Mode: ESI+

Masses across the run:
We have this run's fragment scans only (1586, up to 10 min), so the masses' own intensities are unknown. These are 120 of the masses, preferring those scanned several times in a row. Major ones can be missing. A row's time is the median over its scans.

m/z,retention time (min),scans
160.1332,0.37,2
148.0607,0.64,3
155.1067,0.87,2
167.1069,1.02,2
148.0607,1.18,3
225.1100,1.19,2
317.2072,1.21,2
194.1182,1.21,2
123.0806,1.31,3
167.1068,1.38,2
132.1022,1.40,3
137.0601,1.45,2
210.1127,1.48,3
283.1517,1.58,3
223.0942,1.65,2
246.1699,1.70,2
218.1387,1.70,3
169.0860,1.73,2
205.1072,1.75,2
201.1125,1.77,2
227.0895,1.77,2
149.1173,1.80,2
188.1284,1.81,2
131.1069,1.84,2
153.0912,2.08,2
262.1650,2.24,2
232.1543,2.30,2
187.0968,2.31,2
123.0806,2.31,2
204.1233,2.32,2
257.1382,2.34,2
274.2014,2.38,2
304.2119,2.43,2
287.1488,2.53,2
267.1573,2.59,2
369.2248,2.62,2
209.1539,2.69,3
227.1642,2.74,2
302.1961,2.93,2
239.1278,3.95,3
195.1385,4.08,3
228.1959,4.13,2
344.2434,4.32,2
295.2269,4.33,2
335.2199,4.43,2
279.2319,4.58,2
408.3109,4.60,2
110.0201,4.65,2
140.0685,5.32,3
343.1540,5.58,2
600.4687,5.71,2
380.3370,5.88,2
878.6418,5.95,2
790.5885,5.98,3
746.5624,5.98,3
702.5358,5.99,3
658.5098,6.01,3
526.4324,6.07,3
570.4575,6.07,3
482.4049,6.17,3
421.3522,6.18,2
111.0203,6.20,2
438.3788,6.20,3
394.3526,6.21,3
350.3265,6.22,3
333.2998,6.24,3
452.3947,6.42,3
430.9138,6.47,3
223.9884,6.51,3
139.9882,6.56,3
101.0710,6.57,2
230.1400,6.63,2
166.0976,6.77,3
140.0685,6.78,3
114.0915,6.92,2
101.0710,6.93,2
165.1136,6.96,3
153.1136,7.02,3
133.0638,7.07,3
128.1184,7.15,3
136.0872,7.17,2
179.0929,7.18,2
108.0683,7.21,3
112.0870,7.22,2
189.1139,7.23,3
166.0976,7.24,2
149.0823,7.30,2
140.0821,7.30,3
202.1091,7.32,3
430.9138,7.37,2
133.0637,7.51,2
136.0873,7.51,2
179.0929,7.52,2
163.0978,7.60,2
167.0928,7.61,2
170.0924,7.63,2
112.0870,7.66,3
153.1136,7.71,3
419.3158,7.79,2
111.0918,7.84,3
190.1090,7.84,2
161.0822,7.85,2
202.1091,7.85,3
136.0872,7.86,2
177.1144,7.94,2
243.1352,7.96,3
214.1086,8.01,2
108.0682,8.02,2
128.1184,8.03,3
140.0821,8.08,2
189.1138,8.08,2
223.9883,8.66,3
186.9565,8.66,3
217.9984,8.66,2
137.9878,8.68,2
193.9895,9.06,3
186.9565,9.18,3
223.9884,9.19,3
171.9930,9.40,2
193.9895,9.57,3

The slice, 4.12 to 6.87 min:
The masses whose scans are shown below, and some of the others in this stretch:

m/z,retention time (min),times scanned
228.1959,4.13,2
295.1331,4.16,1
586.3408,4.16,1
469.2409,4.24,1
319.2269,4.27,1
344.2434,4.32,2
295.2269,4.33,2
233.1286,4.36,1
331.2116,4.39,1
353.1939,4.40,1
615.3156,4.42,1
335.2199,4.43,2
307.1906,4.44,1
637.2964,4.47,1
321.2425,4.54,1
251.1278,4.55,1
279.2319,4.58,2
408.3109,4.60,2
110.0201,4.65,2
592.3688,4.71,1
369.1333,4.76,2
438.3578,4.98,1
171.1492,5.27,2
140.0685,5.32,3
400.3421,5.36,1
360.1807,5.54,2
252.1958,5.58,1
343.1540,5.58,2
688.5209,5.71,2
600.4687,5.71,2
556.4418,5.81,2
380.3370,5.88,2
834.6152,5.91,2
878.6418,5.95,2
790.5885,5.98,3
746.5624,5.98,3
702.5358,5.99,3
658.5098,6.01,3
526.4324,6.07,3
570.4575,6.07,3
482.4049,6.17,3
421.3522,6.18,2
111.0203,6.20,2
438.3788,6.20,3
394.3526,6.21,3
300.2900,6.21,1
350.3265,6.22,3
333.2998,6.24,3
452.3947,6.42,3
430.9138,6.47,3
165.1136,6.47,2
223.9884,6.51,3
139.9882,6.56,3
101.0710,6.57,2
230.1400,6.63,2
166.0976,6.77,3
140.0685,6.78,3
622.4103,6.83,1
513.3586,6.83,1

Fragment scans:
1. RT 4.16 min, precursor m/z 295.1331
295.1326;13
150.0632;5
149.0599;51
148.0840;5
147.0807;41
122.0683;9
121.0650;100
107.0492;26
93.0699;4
Composition C19H19O3+; not identified further.
Peak formulas, by exact mass:
- 107.0492 C7H7O+
- 121.0650 C8H9O+
- 147.0807 C10H11O+
- 149.0599 C9H9O2+
- 295.1326 precursor

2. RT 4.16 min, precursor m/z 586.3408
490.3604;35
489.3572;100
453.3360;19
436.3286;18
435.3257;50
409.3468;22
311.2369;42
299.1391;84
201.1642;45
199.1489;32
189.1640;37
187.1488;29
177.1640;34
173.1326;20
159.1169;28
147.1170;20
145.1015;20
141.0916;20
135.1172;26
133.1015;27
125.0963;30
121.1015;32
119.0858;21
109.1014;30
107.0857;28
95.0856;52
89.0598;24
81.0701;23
Tentative formulas, best first: C30H52NO8S+, score 0.35. Small ions: 173.1326 C13H17+, 159.1169 C12H15+, 147.1170 C11H15+, 145.1015 C11H13+, 141.0916 C8H13O2+, 135.1172 C10H15+, 133.1015 C10H13+, 125.0963 C8H13O+, 121.1015 C9H13+, 119.0858 C9H11+, 109.1014 C8H13+, 107.0857 C8H11+, 95.0856 C7H11+, 89.0598 C4H9O2+, 81.0701 C6H9+.

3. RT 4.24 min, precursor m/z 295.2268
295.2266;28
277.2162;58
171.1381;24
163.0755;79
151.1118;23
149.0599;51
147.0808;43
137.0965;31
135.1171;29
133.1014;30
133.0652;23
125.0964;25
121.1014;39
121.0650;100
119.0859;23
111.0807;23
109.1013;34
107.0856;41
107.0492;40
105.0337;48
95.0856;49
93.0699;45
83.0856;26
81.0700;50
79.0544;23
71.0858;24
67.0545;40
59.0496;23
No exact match. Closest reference: FA 18:3;O2 ([M+H-H2O]+ 293.2111), shifted by +2.0157 (+H2). That gives C18H31O3+. Treat the relationship as a lead only.
Peak formulas, by exact mass:
- 59.0496 C3H7O+
- 67.0545 C5H7+
- 71.0858 C5H11+
- 79.0544 C6H7+
- 81.0700 C6H9+
- 83.0856 C6H11+
- 93.0699 C7H9+
- 95.0856 C7H11+
- 107.0492 C7H7O+
- 107.0856 C8H11+
- 109.1013 C8H13+
- 111.0807 C7H11O+
- 119.0859 C9H11+
- 121.0650 C8H9O+
- 121.1014 C9H13+
- 125.0964 C8H13O+
- 133.1014 C10H13+
- 135.1171 C10H15+
- 137.0965 C9H13O+
- 151.1118 C10H15O+
- 277.2162 C18H29O2+ (H2O lost)
- 295.2266 precursor

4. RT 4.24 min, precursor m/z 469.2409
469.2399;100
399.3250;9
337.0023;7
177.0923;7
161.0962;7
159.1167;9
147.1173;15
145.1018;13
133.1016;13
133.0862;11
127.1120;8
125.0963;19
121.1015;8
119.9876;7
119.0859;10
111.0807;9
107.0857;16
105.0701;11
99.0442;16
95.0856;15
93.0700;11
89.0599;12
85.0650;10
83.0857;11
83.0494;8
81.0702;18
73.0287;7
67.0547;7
Tentative composition C22H38NaO9+.
Peak formulas, by exact mass:
- 67.0547 C5H7+
- 73.0287 C3H5O2+
- 81.0702 C6H9+
- 83.0494 C5H7O+
- 83.0857 C6H11+
- 85.0650 C5H9O+
- 89.0599 C4H9O2+
- 93.0700 C7H9+
- 95.0856 C7H11+
- 99.0442 C5H7O2+
- 105.0701 C8H9+
- 107.0857 C8H11+
- 111.0807 C7H11O+
- 119.0859 C9H11+
- 121.1015 C9H13+
- 125.0963 C8H13O+
- 127.1120 C8H15O+
- 133.0862 C6H13O3+
- 133.1016 C10H13+
- 145.1018 C11H13+
- 147.1173 C11H15+
- 159.1167 C12H15+
- 161.0962 C11H13O+
- 469.2399 precursor

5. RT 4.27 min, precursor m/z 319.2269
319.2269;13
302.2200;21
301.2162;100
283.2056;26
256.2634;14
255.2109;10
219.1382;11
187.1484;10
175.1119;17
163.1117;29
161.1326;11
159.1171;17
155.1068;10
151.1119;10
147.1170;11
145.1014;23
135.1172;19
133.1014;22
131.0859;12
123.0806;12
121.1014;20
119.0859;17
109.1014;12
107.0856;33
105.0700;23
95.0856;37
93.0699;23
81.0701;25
Composition C20H31O3+; not identified further.
Peak formulas, by exact mass:
- 81.0701 C6H9+
- 93.0699 C7H9+
- 95.0856 C7H11+
- 105.0700 C8H9+
- 107.0856 C8H11+
- 109.1014 C8H13+
- 119.0859 C9H11+
- 121.1014 C9H13+
- 123.0806 C8H11O+
- 131.0859 C10H11+
- 133.1014 C10H13+
- 135.1172 C10H15+
- 145.1014 C11H13+
- 147.1170 C11H15+
- 151.1119 C10H15O+
- 155.1068 C9H15O2+
- 159.1171 C12H15+
- 161.1326 C12H17+
- 163.1117 C11H15O+
- 175.1119 C12H15O+
- 187.1484 C14H19+
- 219.1382 C14H19O2+
- 255.2109 C19H27+ (CH2O2 + H2O lost)
- 283.2056 C20H27O+ (2 H2O lost)
- 301.2162 C20H29O2+ (H2O lost)
- 319.2269 precursor

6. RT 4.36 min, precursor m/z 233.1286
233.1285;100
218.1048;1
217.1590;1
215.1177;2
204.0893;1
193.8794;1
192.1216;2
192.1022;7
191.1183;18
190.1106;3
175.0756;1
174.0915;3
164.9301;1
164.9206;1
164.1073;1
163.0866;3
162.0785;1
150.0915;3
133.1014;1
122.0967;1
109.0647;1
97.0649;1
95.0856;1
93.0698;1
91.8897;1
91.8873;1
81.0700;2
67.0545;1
Composition C13H17N2O2+; not identified further.
Peak formulas, by exact mass:
- 67.0545 C5H7+
- 81.0700 C6H9+
- 93.0698 C7H9+
- 95.0856 C7H11+
- 97.0649 C6H9O+
- 109.0647 C7H9O+
- 122.0967 C8H12N+
- 133.1014 C10H13+
- 150.0915 C9H12NO+ (C4H5NO lost)
- 163.0866 C9H11N2O+ (C4H6O lost)
- 164.1073 C10H14NO+ (C3H3NO lost)
- 174.0915 C11H12NO+ (C2H5NO lost)
- 175.0756 C11H11O2+ (C2H6N2 lost)
- 190.1106 C11H14N2O+•
- 191.1183 C11H15N2O+ (C2H2O lost)
- 192.1022 C11H14NO2+ (C2H3N lost)
- 215.1177 C13H15N2O+ (H2O lost)
- 233.1285 precursor

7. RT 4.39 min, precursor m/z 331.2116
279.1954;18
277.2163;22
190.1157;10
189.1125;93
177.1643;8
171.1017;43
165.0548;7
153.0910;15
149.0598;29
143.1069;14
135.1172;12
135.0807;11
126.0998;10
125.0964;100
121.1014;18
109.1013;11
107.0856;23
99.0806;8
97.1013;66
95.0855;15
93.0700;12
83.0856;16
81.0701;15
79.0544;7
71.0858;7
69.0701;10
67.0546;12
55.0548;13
C17H31O6+; most likely C17H30O6 as [M+H]+. No structure assigned.
Peak formulas, by exact mass:
- 55.0548 C4H7+
- 67.0546 C5H7+
- 69.0701 C5H9+
- 71.0858 C5H11+
- 79.0544 C6H7+
- 81.0701 C6H9+
- 83.0856 C6H11+
- 93.0700 C7H9+
- 95.0855 C7H11+
- 97.1013 C7H13+
- 99.0806 C6H11O+
- 107.0856 C8H11+
- 109.1013 C8H13+
- 121.1014 C9H13+
- 125.0964 C8H13O+
- 135.0807 C9H11O+
- 135.1172 C10H15+
- 143.1069 C8H15O2+
- 149.0598 C9H9O2+
- 153.0910 C9H13O2+
- 165.0548 C9H9O3+
- 171.1017 C9H15O3+
- 177.1643 C13H21+
- 189.1125 C9H17O4+
Structure candidates for C17H30O6 [M+H]+, most likely first:
- 0.10 O=C(O)CCCCCCCOC(=O)CCCCCCCC(=O)O (in silico)
- 0.90 not listed

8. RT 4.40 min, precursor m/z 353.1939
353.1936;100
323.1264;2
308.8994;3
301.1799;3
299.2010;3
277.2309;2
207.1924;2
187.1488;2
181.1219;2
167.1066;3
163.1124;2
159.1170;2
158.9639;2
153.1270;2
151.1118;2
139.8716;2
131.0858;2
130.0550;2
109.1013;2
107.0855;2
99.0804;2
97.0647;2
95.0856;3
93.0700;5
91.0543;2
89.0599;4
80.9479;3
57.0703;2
Comes out with scan 7, and together they fit one molecule, C17H30O6, as [M+H]+ there and [M+Na]+ here. So this ion is probably C17H30NaO6+.
Peak formulas, by exact mass:
- 57.0703 C4H9+
- 89.0599 C4H9O2+
- 91.0543 C7H7+
- 93.0700 C7H9+
- 95.0856 C7H11+
- 97.0647 C6H9O+
- 99.0804 C6H11O+
- 107.0855 C8H11+
- 109.1013 C8H13+
- 131.0858 C10H11+
- 151.1118 C10H15O+
- 153.1270 C10H17O+
- 159.1170 C12H15+
- 163.1124 C11H15O+
- 167.1066 C10H15O2+
- 181.1219 C11H17O2+
- 187.1488 C14H19+
- 353.1936 precursor

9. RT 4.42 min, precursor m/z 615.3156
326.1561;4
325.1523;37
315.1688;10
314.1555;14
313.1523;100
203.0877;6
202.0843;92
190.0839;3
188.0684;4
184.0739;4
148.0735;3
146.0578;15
Likely Urobilinogen, CCC1=C(C)C(Cc2[nH]c(Cc3[nH]c(CC4NC(=O)C(C)=C4CC)c(C)c3CCC(=O)O)c(CCC(=O)O)c2C)NC1=O (C33H44N4O6, [M+Na]+).
Peak formulas, by exact mass:
- 146.0578 C7H9NNaO+
- 202.0843 C10H13NNaO2+
- 313.1523 C16H22N2NaO3+
- 315.1688 C16H24N2NaO3+
- 325.1523 C17H22N2NaO3+
Structure candidates for C33H44N4O6 [M+Na]+, most likely first:
- 0.72 Urobilinogen, CCC1=C(C)C(Cc2[nH]c(Cc3[nH]c(CC4NC(=O)C(C)=C4CC)c(C)c3CCC(=O)O)c(CCC(=O)O)c2C)NC1=O
- 0.08 CCC1=C(C)C(Cc2[nH]c(Cc3[nH]c(CC4NC(=O)C(CC)=C4C)c(C)c3CCC(=O)O)c(CCC(=O)O)c2C)NC1=O
- 0.20 not listed

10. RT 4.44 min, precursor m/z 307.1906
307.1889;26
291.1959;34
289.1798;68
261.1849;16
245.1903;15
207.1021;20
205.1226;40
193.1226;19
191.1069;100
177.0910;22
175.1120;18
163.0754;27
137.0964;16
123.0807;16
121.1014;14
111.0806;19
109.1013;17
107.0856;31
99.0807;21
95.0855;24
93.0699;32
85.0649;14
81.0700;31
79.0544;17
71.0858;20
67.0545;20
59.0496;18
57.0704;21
Composition C18H27O4+; not identified further.
Peak formulas, by exact mass:
- 57.0704 C4H9+
- 59.0496 C3H7O+
- 67.0545 C5H7+
- 71.0858 C5H11+
- 79.0544 C6H7+
- 81.0700 C6H9+
- 85.0649 C5H9O+
- 93.0699 C7H9+
- 95.0855 C7H11+
- 99.0807 C6H11O+
- 107.0856 C8H11+
- 109.1013 C8H13+
- 111.0806 C7H11O+
- 121.1014 C9H13+
- 123.0807 C8H11O+
- 137.0964 C9H13O+
- 163.0754 C10H11O2+
- 175.1120 C12H15O+
- 177.0910 C11H13O2+
- 191.1069 C12H15O2+
- 193.1226 C12H17O2+
- 205.1226 C13H17O2+
- 207.1021 C12H15O3+
- 245.1903 C17H25O+ (CH2O3 lost)
- 261.1849 C17H25O2+ (CH2O2 lost)
- 289.1798 C18H25O3+ (H2O lost)
- 307.1889 precursor

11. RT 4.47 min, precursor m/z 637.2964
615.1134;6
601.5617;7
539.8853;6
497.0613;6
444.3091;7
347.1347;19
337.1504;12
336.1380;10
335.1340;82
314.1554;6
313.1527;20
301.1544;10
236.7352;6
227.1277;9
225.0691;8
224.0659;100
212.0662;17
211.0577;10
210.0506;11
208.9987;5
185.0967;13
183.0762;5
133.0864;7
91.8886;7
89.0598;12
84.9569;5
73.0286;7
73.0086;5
Elutes with scan 9, and together they fit one molecule, C33H44N4O6, as [M+Na]+ there and [M+2Na-H]+ here. Going by this scan only: Small ions: 133.0864 C6H13O3+, 89.0598 C4H9O2+, 73.0286 C3H5O2+.

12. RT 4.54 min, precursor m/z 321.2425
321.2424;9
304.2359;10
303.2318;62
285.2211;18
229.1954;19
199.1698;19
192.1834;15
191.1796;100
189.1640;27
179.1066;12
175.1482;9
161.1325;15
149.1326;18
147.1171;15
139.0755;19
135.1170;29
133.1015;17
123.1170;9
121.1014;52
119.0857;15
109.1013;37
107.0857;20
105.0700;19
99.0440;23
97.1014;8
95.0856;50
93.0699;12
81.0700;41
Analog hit: Sclareolide | CC1(C)CCCC2(C)C1CCC1(C)OC(=O)CC12 | [M+H]+ | delta +70.0419 | +C4H6O. Likely C20H32O3, observed as [M+H]+. Treat the relationship as a lead only.
Peak formulas, by exact mass:
- 81.0700 C6H9+
- 93.0699 C7H9+
- 95.0856 C7H11+
- 97.1014 C7H13+
- 107.0857 C8H11+
- 109.1013 C8H13+
- 119.0857 C9H11+
- 121.1014 C9H13+
- 123.1170 C9H15+
- 133.1015 C10H13+
- 135.1170 C10H15+
- 139.0755 C8H11O2+
- 147.1171 C11H15+
- 149.1326 C11H17+
- 161.1325 C12H17+
- 175.1482 C13H19+
- 189.1640 C14H21+
- 191.1796 C14H23+
- 285.2211 C20H29O+ (2 H2O lost)
- 303.2318 C20H31O2+ (H2O lost)
- 321.2424 precursor

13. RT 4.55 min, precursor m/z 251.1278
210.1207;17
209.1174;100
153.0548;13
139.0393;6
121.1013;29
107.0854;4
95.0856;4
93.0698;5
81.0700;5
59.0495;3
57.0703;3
Composition C14H19O4+; not identified further.
Peak formulas, by exact mass:
- 81.0700 C6H9+
- 93.0698 C7H9+
- 121.1013 C9H13+
- 139.0393 C7H7O3+
- 153.0548 C8H9O3+ (C6H10O lost)
- 209.1174 C12H17O3+ (C2H2O lost)
Structure candidates, most likely first:
- 0.12 CCCCCc1oc(CCC(=O)O)c(C(=O)O)c1C as [M+H-H2O]+
- 0.10 (7-methoxy-2,2-dimethyl-3,4-dihydrochromen-6-yl) acetate, COc1cc2c(cc1OC(C)=O)CCC(C)(C)O2 as [M+H]+
- 0.78 not listed

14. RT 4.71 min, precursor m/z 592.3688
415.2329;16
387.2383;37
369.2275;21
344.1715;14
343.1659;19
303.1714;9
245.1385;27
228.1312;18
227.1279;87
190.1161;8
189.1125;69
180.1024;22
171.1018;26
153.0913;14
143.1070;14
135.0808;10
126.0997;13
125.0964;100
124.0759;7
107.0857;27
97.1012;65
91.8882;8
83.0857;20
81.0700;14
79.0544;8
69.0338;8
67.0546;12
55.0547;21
Composition C29H54NO11+; not identified further.
Peak formulas, by exact mass:
- 55.0547 C4H7+
- 67.0546 C5H7+
- 69.0338 C4H5O+
- 79.0544 C6H7+
- 81.0700 C6H9+
- 83.0857 C6H11+
- 97.1012 C7H13+
- 107.0857 C8H11+
- 125.0964 C8H13O+
- 135.0808 C9H11O+
- 143.1070 C8H15O2+
- 153.0913 C9H13O2+
- 171.1018 C9H15O3+
- 180.1024 C10H14NO2+
- 189.1125 C9H17O4+
- 227.1279 C12H19O4+
- 245.1385 C12H21O5+
- 344.1715 C16H26NO7+
- 369.2275 C20H33O6+
- 387.2383 C20H35O7+
- 415.2329 C21H35O8+

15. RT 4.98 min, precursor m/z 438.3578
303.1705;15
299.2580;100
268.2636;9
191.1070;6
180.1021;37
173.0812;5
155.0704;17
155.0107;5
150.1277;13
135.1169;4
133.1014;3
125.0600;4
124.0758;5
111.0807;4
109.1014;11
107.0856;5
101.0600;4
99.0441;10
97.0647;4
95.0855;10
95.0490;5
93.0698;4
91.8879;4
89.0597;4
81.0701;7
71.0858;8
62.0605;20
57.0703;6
Composition C26H48NO4+; not identified further.
Peak formulas, by exact mass:
- 57.0703 C4H9+
- 62.0605 C2H8NO+
- 71.0858 C5H11+
- 81.0701 C6H9+
- 93.0698 C7H9+
- 95.0490 C6H7O+
- 95.0855 C7H11+
- 97.0647 C6H9O+
- 99.0441 C5H7O2+
- 107.0856 C8H11+
- 109.1014 C8H13+
- 124.0758 C7H10NO+
- 125.0600 C7H9O2+
- 135.1169 C10H15+
- 150.1277 C10H16N+
- 155.0704 C8H11O3+
- 173.0812 C8H13O4+
- 180.1021 C10H14NO2+
- 191.1070 C12H15O2+
- 268.2636 C17H34NO+
- 299.2580 C18H35O3+
Structure candidates for C26H44O4 [M+NH4]+, most likely first:
- 0.14 Obeticholic acid, CCC1C(O)C2C3CCC(C(C)CCC(=O)O)C3(C)CCC2C2(C)CCC(O)CC12
- 0.86 not listed

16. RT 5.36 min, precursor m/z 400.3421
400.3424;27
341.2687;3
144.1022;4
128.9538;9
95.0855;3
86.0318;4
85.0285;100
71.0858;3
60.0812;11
Composition C23H46NO4+; not identified further. Class: Fatty Acyls.
Peak formulas, by exact mass:
- 60.0812 C3H10N+
- 85.0285 C4H5O2+
- 400.3424 precursor

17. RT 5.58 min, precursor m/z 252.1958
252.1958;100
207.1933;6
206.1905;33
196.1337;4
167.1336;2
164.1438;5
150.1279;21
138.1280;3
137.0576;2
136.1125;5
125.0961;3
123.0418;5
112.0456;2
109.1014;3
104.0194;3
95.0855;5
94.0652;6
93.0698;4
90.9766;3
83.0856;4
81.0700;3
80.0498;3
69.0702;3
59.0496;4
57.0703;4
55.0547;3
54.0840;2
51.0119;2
Composition C15H26NO2+; not identified further.
Peak formulas, by exact mass:
- 55.0547 C4H7+
- 57.0703 C4H9+
- 59.0496 C3H7O+
- 69.0702 C5H9+
- 80.0498 C5H6N+
- 81.0700 C6H9+
- 83.0856 C6H11+
- 93.0698 C7H9+
- 94.0652 C6H8N+
- 95.0855 C7H11+
- 109.1014 C8H13+
- 125.0961 C8H13O+
- 136.1125 C9H14N+
- 138.1280 C9H16N+
- 150.1279 C10H16N+
- 164.1438 C11H18N+ (C4H8O2 lost)
- 196.1337 C11H18NO2+ (C4H8 lost)
- 206.1905 C14H24N+ (CH2O2 lost)
- 252.1958 precursor

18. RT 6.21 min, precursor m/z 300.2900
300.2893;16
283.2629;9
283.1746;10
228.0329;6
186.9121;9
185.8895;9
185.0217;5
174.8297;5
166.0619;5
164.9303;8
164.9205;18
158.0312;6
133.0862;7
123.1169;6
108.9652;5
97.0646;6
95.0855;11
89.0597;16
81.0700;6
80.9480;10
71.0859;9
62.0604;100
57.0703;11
N-acylethanolamine; NAE 16:0; C18H37NO2; [M+H]+.
Peak formulas, by exact mass:
- 57.0703 C4H9+
- 62.0604 C2H8NO+
- 71.0859 C5H11+
- 81.0700 C6H9+
- 95.0855 C7H11+
- 97.0646 C6H9O+
- 123.1169 C9H15+
- 283.2629 C18H35O2+ (NH3 lost)
- 300.2893 precursor

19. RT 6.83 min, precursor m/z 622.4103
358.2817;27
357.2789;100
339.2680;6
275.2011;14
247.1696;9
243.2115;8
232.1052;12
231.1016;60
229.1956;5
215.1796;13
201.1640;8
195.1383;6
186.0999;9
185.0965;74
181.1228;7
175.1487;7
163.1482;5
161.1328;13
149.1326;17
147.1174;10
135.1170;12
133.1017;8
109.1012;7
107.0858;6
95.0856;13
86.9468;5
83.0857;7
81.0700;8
C38H56NO6+; most likely C38H52O6 as [M+NH4]+. No structure assigned. Class: Steroids and steroid derivatives.
Peak formulas, by exact mass:
- 81.0700 C6H9+
- 83.0857 C6H11+
- 95.0856 C7H11+
- 107.0858 C8H11+
- 109.1012 C8H13+
- 133.1017 C10H13+
- 135.1170 C10H15+
- 147.1174 C11H15+
- 149.1326 C11H17+
- 161.1328 C12H17+
- 163.1482 C12H19+
- 175.1487 C13H19+
- 181.1228 C11H17O2+
- 185.0965 C13H13O+
- 195.1383 C12H19O2+
- 201.1640 C15H21+
- 215.1796 C16H23+
- 229.1956 C17H25+
- 231.1016 C14H15O3+
- 243.2115 C18H27+
- 247.1696 C16H23O2+
- 275.2011 C18H27O2+
- 339.2680 C24H35O+
- 357.2789 C24H37O2+
Structure candidates for C38H52O6 [M+NH4]+, most likely first:
- 0.09 COc1ccc2cc(C(C)C(=O)OC3CCC4(C)C(C3)CC(O)C3C4CCC4(C)C(C(C)CCC(=O)O)CCC34)ccc2c1 (in silico)
- 0.03 COc1ccc2cc(C(C)C(=O)OC3CCC4(C)C(CCC5C4CC(O)C4(C)C(C(C)CCC(=O)O)CCC54)C3)ccc2c1 (in silico)
- 0.88 not listed

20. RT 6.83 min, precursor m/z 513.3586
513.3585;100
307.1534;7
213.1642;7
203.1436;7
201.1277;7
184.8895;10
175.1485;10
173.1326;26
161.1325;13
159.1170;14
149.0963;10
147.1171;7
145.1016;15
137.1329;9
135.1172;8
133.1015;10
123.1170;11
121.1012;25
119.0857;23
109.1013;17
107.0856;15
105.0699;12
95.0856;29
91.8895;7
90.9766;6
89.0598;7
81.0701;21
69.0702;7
C32H49O5+; most likely C32H48O5 as [M+H]+. No structure assigned. Class: Prenol lipids.
Peak formulas, by exact mass:
- 69.0702 C5H9+
- 81.0701 C6H9+
- 95.0856 C7H11+
- 105.0699 C8H9+
- 107.0856 C8H11+
- 109.1013 C8H13+
- 119.0857 C9H11+
- 121.1012 C9H13+
- 123.1170 C9H15+
- 133.1015 C10H13+
- 135.1172 C10H15+
- 137.1329 C10H17+
- 145.1016 C11H13+
- 147.1171 C11H15+
- 149.0963 C10H13O+
- 159.1170 C12H15+
- 161.1325 C12H17+
- 173.1326 C13H17+
- 175.1485 C13H19+
- 201.1277 C14H17O+
- 203.1436 C14H19O+
- 213.1642 C16H21+
- 307.1534 C17H23O5+
- 513.3585 precursor
Structure candidates for C32H48O5 [M+H]+, most likely first:
- 0.10 AKBA, CC(=O)OC1CCC2(C)C(CCC3(C)C2C(=O)C=C2C4C(C)C(C)CCC4(C)CCC23C)C1(C)C(=O)O
- 0.04 CC(=O)OC1CCC2(C)C(CCC3(C)C2C(=O)C=C2C4CC(C)(C)CCC4(C)CCC23C)C1(C)C(=O)O
- 0.86 not listed

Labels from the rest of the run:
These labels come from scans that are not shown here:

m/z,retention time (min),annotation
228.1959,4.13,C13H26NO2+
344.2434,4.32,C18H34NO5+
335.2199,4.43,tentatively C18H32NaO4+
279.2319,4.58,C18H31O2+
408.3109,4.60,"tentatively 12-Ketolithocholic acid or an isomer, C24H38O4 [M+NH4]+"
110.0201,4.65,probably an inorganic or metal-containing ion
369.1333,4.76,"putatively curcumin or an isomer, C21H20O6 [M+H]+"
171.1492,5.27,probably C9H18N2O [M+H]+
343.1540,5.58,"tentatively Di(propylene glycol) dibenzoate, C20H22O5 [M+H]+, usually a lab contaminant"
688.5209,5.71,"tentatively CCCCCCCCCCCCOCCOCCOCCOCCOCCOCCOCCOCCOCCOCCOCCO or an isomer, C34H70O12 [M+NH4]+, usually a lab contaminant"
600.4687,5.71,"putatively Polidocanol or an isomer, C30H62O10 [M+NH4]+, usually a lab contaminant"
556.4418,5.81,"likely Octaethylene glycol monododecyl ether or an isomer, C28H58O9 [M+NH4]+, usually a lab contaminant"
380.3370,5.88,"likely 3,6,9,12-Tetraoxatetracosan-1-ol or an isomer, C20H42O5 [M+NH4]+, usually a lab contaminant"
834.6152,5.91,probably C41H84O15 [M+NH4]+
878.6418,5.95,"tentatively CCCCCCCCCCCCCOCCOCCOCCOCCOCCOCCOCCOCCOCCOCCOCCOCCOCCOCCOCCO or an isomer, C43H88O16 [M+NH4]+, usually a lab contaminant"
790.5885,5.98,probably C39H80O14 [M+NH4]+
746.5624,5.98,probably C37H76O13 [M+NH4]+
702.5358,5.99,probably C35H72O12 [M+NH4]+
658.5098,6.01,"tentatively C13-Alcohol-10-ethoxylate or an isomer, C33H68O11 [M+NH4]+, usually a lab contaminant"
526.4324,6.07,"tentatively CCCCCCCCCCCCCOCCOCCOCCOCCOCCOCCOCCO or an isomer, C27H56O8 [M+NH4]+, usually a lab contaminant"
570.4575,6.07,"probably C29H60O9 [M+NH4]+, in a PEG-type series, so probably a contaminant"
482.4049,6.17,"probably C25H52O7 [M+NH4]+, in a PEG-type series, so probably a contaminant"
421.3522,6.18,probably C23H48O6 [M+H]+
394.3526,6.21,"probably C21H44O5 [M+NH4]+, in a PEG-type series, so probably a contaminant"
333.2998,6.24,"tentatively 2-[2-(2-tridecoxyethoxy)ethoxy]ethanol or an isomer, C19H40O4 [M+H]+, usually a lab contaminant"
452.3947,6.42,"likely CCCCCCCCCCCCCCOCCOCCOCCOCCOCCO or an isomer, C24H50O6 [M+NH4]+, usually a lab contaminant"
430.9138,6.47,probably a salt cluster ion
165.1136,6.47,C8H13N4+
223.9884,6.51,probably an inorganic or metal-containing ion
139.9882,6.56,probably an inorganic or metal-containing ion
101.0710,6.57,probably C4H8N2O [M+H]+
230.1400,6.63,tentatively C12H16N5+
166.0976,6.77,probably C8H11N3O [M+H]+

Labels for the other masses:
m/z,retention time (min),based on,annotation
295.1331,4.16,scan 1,C19H19O3+
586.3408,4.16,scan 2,no label
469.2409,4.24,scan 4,tentatively C22H38NaO9+
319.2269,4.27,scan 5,C20H31O3+
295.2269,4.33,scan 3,C18H31O3+
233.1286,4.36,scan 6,C13H17N2O2+
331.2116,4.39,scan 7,probably C17H30O6 [M+H]+
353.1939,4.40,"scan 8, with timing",probably [M+Na]+ of the molecule that gives 331.2116 (C17H30O6)
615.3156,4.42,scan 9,"likely Urobilinogen, C33H44N4O6 [M+Na]+"
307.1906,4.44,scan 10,C18H27O4+
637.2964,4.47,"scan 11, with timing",probably [M+2Na-H]+ of the molecule that gives 615.3156 (likely Urobilinogen)
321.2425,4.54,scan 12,probably C20H32O3 [M+H]+
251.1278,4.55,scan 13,C14H19O4+
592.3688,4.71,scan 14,C29H54NO11+
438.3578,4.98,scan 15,C26H48NO4+
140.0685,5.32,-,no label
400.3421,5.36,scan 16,C23H46NO4+
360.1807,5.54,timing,"probably [M+NH4]+ of the molecule that gives 343.1540 (tentatively Di(propylene glycol) dibenzoate), usually a lab contaminant"
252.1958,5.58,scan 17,C15H26NO2+
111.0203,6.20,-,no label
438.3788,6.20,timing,probably [M+NH4]+ of the molecule that gives 421.3522 (C23H48O6)
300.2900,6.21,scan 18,"NAE 16:0, C18H37NO2 [M+H]+"
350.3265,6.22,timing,"probably [M+NH4]+ of the molecule that gives 333.2998 (tentatively 2-[2-(2-tridecoxyethoxy)ethoxy]ethanol or an isomer), usually a lab contaminant"
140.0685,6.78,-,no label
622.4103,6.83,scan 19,probably C38H52O6 [M+NH4]+
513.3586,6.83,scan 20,probably C32H48O5 [M+H]+

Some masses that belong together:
- At 4.39 min, 2 masses probably come from one molecule, C17H30O6: 331.2116 [M+H]+ and 353.1939 [M+Na]+.
- At 4.42 min, 2 masses probably come from one molecule, likely Urobilinogen (C33H44N4O6): 615.3156 [M+Na]+ and 637.2964 [M+2Na-H]+.
- At 5.58 min, 2 masses probably come from one molecule, tentatively Di(propylene glycol) dibenzoate (C20H22O5), usually a lab contaminant: 343.1540 [M+H]+ and 360.1807 [M+NH4]+.
- At 6.18 min, 2 masses probably come from one molecule, C23H48O6: 421.3522 [M+H]+ and 438.3788 [M+NH4]+.
- At 6.24 min, 2 masses probably come from one molecule, tentatively 2-[2-(2-tridecoxyethoxy)ethoxy]ethanol or an isomer (C19H40O4), usually a lab contaminant: 333.2998 [M+H]+ and 350.3265 [M+NH4]+.